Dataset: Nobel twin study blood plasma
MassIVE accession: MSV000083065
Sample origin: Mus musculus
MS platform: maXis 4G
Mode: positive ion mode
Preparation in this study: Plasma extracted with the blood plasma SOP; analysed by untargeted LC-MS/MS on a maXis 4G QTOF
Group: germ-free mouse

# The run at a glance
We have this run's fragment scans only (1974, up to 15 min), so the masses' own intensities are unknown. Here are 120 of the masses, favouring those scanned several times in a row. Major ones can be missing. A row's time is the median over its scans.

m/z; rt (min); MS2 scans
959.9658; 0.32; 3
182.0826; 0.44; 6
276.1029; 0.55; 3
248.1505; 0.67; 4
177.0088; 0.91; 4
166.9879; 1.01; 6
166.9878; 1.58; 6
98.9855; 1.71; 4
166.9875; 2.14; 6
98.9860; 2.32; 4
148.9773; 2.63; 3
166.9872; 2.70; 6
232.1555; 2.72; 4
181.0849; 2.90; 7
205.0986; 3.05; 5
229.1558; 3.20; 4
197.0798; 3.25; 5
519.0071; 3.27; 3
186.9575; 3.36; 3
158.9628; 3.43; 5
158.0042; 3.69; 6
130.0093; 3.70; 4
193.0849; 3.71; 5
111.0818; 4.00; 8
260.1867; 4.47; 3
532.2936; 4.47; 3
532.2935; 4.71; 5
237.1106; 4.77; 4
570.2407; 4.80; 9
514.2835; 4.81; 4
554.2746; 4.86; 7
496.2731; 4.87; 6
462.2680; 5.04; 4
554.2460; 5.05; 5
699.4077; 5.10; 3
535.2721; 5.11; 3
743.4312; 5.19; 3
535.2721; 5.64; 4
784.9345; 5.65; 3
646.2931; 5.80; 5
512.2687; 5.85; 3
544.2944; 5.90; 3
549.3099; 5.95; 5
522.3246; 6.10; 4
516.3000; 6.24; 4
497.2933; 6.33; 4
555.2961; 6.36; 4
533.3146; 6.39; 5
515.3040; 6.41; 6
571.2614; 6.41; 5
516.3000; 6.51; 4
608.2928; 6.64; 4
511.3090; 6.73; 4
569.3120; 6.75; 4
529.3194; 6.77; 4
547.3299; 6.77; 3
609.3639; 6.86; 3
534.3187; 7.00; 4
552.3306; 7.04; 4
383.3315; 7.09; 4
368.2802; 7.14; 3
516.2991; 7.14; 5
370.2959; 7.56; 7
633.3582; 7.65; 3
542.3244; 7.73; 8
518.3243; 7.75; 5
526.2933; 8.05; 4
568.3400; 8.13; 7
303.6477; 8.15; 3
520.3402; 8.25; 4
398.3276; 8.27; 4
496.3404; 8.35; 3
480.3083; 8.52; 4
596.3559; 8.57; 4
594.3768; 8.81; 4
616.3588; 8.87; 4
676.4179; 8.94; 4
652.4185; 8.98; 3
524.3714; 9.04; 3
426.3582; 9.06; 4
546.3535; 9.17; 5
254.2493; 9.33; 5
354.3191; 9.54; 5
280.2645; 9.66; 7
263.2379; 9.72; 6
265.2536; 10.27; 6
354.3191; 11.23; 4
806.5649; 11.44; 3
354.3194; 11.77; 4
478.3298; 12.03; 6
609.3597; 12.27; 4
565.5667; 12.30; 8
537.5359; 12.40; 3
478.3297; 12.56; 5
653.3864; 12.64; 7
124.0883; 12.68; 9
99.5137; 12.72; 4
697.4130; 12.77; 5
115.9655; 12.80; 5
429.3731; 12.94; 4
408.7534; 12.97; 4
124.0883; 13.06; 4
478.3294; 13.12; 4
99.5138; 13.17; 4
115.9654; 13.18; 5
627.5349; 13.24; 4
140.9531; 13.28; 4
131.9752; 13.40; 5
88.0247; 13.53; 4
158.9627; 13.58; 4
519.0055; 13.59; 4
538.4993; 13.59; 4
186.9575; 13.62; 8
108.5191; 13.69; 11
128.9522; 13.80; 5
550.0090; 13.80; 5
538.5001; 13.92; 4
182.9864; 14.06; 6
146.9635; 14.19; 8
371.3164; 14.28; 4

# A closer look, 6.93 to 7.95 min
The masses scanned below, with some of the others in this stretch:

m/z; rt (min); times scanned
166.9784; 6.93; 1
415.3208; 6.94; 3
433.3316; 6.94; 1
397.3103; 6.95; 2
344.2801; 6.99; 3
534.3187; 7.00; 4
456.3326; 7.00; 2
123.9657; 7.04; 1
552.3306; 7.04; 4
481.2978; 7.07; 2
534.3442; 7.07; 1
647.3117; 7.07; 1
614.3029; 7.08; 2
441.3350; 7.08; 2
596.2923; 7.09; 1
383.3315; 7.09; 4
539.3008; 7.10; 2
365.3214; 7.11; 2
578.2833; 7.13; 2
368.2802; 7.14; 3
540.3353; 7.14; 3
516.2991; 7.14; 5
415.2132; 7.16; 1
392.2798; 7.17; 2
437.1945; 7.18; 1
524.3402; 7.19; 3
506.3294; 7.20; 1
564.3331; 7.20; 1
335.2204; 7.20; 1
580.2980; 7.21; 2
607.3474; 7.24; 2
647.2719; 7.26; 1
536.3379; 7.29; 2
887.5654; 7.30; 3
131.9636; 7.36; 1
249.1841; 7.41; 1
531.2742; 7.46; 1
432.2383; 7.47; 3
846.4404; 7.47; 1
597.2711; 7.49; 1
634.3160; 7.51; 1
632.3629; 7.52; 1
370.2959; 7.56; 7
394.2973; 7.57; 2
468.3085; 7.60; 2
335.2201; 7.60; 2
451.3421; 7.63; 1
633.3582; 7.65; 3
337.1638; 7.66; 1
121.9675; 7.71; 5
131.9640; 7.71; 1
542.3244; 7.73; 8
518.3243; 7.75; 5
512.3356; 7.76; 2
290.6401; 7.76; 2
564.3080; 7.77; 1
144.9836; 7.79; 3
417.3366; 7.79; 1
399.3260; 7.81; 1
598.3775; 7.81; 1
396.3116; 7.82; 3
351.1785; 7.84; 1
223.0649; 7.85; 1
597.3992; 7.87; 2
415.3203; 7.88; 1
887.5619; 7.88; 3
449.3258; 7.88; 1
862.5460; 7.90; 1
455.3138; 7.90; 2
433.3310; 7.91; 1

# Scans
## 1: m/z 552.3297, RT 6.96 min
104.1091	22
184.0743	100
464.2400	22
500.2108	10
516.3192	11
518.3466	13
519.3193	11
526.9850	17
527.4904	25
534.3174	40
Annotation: Composition C26H51NO9P+; not identified further. This scan alone may not settle the call.

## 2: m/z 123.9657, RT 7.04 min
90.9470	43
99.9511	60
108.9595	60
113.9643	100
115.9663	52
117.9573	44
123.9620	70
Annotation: Reads as inorganic or metal-containing ion. Confidence 0.80.

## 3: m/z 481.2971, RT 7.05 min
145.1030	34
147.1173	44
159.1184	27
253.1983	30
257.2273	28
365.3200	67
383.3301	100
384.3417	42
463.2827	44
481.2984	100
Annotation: Tentative composition C27H45O5S+. This scan alone may not settle the call.

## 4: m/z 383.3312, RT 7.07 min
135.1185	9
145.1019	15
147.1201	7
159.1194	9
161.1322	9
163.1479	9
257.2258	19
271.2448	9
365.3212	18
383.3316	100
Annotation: Composition C27H43O+; not identified further. May be an in-source fragment.

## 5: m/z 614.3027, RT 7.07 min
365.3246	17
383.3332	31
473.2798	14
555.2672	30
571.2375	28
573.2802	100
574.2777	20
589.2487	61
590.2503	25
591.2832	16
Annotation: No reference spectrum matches. No formula scored well.

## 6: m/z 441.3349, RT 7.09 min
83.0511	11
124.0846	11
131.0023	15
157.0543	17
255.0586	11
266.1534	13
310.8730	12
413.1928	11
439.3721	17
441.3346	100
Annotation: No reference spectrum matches. No formula scored well.

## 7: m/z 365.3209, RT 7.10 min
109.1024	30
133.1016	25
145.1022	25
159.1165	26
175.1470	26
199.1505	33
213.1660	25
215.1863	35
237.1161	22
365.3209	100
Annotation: Tentative composition C27H41+. May be an in-source fragment. Some main peaks are unassigned, so the spectrum may be mixed.

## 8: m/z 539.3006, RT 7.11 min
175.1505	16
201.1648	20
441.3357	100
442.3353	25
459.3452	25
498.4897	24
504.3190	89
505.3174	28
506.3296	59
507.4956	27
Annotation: Composition C27H48NaO7S+; not identified further. This scan alone may not settle the call.

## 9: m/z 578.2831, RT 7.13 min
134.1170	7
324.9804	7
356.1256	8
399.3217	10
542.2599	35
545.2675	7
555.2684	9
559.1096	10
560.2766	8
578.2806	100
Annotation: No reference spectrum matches. No formula scored well. Neutral losses: H2O to 560.2766.

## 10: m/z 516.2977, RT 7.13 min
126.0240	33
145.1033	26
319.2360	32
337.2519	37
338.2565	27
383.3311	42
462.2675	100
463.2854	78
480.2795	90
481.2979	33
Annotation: Composition C26H46NO7S+; not identified further. This scan alone may not settle the call.

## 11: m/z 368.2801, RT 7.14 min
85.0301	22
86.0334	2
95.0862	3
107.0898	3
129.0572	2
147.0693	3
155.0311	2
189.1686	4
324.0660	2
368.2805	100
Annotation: Tentative composition C21H38NO4+.

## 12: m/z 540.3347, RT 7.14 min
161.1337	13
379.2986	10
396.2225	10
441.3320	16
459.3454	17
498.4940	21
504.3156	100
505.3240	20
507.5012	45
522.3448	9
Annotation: Tentative composition C29H50NO6S+. Confidence 0.77.
Peak assignments: 161.1337: C12H17+; 396.2225: C21H34NO4S+; 504.3156: C29H46NO4S+; 505.3240: C29H47NO4S+•
Structure candidates for C29H49NO6S [M+H]+, most likely first: CC(CCC(=O)N1CCCC1CS(=O)(=O)O)C1CCC2C3CCC4CC(O)CCC4(C)C3CC(O)C12C (0.05); CC(CCC(=O)N1CCCC(S(=O)(=O)O)C1)C1CCC2C3CCC4CC(O)CCC4(C)C3CC(O)C12C (0.05); none of these (0.90)

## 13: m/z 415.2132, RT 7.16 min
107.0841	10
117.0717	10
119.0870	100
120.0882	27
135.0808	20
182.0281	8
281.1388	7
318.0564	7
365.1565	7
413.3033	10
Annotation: Tentative composition C24H31O6+. Confidence 0.80.
Peak assignments: 119.0870: C9H11+; 135.0808: C9H11O+; 281.1388: C15H21O5+

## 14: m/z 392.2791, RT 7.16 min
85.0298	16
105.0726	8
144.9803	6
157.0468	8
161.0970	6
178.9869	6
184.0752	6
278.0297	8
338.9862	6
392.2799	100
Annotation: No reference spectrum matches. No formula scored well. Low-mass fragments fit 85.0298 C4H5O2+.

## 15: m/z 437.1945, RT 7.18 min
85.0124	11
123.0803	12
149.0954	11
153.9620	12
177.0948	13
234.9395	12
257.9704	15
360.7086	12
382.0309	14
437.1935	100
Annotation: Tentative composition C24H30NaO6+. This ion alone may not settle the call.

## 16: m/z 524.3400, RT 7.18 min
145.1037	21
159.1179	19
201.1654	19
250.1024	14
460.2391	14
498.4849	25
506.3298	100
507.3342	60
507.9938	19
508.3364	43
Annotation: Tentative composition C29H50NO5S+. This scan alone may not settle the call.

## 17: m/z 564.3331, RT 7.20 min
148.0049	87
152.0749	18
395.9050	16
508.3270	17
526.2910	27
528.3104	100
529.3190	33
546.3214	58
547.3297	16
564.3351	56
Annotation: Ion C29H51NNaO6S+, likely [M+Na]+ of C29H51NO6S; structure open.

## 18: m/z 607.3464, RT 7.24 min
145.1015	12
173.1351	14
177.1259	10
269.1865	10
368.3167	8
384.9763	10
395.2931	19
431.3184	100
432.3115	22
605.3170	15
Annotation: Tentative composition C33H51O10+. Confidence 0.59.
Peak assignments: 145.1015: C11H13+; 431.3184: C27H43O4+

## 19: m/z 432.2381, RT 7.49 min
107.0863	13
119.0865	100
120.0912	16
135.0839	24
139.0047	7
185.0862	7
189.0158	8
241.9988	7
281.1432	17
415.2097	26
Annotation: Composition C24H34NO6+; not identified further. Confidence 0.91.
Peak assignments: 107.0863: C8H11+; 119.0865: C9H11+; 281.1432: C18H19NO2+•

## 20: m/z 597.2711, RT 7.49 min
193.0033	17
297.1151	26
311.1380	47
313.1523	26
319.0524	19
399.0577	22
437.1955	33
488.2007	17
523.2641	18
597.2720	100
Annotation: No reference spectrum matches. Tentative formulas, best first: C34H37N4O6+, score 0.13.

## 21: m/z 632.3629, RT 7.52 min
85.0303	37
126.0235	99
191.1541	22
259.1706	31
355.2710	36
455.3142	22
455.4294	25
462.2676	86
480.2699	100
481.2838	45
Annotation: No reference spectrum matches. No formula scored well.

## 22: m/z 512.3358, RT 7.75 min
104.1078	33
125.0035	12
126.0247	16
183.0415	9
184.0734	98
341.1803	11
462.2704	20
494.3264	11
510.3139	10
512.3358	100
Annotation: Tentative composition C24H51NO8P+. Confidence 0.84.
Peak assignments: 104.1078: C5H14NO+; 184.0734: C5H15NO4P+; 494.3264: C24H49NO7P+; 512.3358: C24H51NO8P+ (precursor)

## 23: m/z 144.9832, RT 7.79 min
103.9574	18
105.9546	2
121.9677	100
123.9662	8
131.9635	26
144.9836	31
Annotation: Reads as inorganic or metal-containing ion. Confidence 0.80.

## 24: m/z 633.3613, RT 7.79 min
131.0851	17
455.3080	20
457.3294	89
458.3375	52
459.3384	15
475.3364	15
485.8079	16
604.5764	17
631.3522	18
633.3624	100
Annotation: Tentative composition C33H54NaO10+.

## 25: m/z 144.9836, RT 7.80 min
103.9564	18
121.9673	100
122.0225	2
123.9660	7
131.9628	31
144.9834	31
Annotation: Tentative composition C5H2N2NaS+. The call may need more than this one scan. Some main peaks are unassigned, so the spectrum may be mixed.

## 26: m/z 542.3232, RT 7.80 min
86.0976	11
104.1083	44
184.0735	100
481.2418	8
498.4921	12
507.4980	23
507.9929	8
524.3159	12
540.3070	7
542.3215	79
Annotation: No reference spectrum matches. Tentative formulas, best first: C30H44N3O6+, score 0.29; C26H50NNaO7P+, score 0.25. Neutral losses: H2O to 524.3159. Low-mass fragments fit 104.1083 C5H14NO+, 86.0976 C5H12N+. Possible markers: 104.1083 (choline).

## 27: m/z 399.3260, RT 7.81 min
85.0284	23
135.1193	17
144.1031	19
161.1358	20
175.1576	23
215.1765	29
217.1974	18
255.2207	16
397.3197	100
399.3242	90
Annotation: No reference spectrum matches. No formula scored well. Low-mass fragments fit 144.1031 C7H14NO2+, 85.0284 C4H5O2+.

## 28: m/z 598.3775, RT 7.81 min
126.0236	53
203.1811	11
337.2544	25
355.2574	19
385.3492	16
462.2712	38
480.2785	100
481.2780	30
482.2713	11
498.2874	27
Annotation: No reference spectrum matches. No formula scored well.

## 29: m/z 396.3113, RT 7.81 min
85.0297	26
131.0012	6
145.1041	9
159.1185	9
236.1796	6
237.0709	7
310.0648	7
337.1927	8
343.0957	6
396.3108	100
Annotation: Composition C23H42NO4+; not identified further.

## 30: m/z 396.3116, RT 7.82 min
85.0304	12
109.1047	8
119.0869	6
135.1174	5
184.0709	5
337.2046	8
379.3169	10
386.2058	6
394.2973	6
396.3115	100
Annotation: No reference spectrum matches. No formula scored well. Low-mass fragments fit 135.1174 C10H15+, 119.0869 C9H11+.

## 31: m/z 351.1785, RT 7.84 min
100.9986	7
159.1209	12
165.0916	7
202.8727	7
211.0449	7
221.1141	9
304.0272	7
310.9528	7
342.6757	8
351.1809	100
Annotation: Tentative composition C17H28NaO6+. This ion alone may not settle the call.

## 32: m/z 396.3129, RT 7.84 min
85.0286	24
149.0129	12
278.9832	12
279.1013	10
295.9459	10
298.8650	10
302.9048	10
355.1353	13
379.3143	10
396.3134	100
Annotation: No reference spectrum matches. No formula scored well. Low-mass fragments fit 85.0286 C4H5O2+.

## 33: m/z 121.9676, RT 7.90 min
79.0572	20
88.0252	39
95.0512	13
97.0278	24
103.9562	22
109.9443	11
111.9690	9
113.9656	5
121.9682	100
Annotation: Reads as inorganic or metal-containing ion. This scan alone may not settle the call. Confidence 0.75.

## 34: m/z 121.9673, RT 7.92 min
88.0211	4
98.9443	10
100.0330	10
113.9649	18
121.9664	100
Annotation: Reads as inorganic or metal-containing ion. This scan alone may not settle the call. Confidence 0.75.

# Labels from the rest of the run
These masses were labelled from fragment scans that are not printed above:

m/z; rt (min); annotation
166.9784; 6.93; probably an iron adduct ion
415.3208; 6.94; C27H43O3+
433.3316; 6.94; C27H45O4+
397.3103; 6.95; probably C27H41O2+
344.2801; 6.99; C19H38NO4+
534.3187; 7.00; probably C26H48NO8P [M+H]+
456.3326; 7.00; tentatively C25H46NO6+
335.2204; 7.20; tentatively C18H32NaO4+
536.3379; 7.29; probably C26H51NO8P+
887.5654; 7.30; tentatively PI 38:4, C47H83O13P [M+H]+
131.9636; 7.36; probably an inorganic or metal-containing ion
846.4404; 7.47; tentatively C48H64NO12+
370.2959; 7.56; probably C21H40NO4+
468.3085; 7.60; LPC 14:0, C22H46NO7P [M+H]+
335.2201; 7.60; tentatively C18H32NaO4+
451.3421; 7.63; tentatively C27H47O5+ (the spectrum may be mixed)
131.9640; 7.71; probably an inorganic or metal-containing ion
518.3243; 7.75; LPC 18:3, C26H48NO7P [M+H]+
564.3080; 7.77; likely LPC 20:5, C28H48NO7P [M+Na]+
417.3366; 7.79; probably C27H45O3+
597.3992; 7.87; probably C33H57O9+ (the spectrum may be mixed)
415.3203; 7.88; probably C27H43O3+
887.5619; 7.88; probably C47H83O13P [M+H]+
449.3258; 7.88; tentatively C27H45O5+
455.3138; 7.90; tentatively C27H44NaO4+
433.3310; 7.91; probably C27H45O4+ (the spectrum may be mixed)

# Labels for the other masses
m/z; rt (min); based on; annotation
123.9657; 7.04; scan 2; probably an inorganic or metal-containing ion
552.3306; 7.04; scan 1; probably C26H51NO9P+
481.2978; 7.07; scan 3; tentatively C27H45O5S+
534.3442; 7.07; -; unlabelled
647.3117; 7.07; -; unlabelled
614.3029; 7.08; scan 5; unlabelled
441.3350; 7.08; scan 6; unlabelled
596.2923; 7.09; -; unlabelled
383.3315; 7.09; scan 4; probably C27H43O+
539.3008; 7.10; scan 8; probably C27H48NaO7S+
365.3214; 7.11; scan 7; tentatively C27H41+ (the spectrum may be mixed)
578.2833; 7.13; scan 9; unlabelled
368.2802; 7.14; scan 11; tentatively C21H38NO4+
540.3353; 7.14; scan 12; tentatively C29H50NO6S+
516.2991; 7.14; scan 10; probably C26H46NO7S+
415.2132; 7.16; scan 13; tentatively C24H31O6+
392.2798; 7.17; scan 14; unlabelled
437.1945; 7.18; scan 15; tentatively C24H30NaO6+
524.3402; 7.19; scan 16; tentatively C29H50NO5S+
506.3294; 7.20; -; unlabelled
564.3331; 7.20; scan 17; probably C29H51NO6S [M+Na]+
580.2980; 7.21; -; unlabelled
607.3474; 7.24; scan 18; tentatively C33H51O10+
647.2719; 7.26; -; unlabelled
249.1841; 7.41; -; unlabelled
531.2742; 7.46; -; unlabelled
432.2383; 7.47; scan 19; C24H34NO6+
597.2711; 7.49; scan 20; unlabelled
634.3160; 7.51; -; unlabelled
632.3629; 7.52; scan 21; unlabelled
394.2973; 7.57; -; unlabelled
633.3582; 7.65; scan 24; tentatively C33H54NaO10+
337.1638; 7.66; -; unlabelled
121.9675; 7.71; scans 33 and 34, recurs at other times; probably an inorganic or metal-containing ion (perhaps background, or a peak's tail)
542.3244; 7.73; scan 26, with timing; probably [M+H]+ of the molecule that gives 564.3080 (likely LPC 20:5)
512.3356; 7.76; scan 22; tentatively C24H51NO8P+
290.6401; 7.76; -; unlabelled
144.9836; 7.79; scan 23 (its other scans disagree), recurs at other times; probably an inorganic or metal-containing ion (perhaps background, or a peak's tail)
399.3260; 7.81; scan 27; unlabelled
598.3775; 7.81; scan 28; unlabelled
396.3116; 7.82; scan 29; probably C23H42NO4+
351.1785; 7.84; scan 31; tentatively C17H28NaO6+
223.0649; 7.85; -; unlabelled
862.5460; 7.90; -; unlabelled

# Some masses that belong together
- At 7.77 min, 2 masses probably come from one molecule, likely LPC 20:5 (C28H48NO7P): 564.3080 [M+Na]+ and 542.3244 [M+H]+.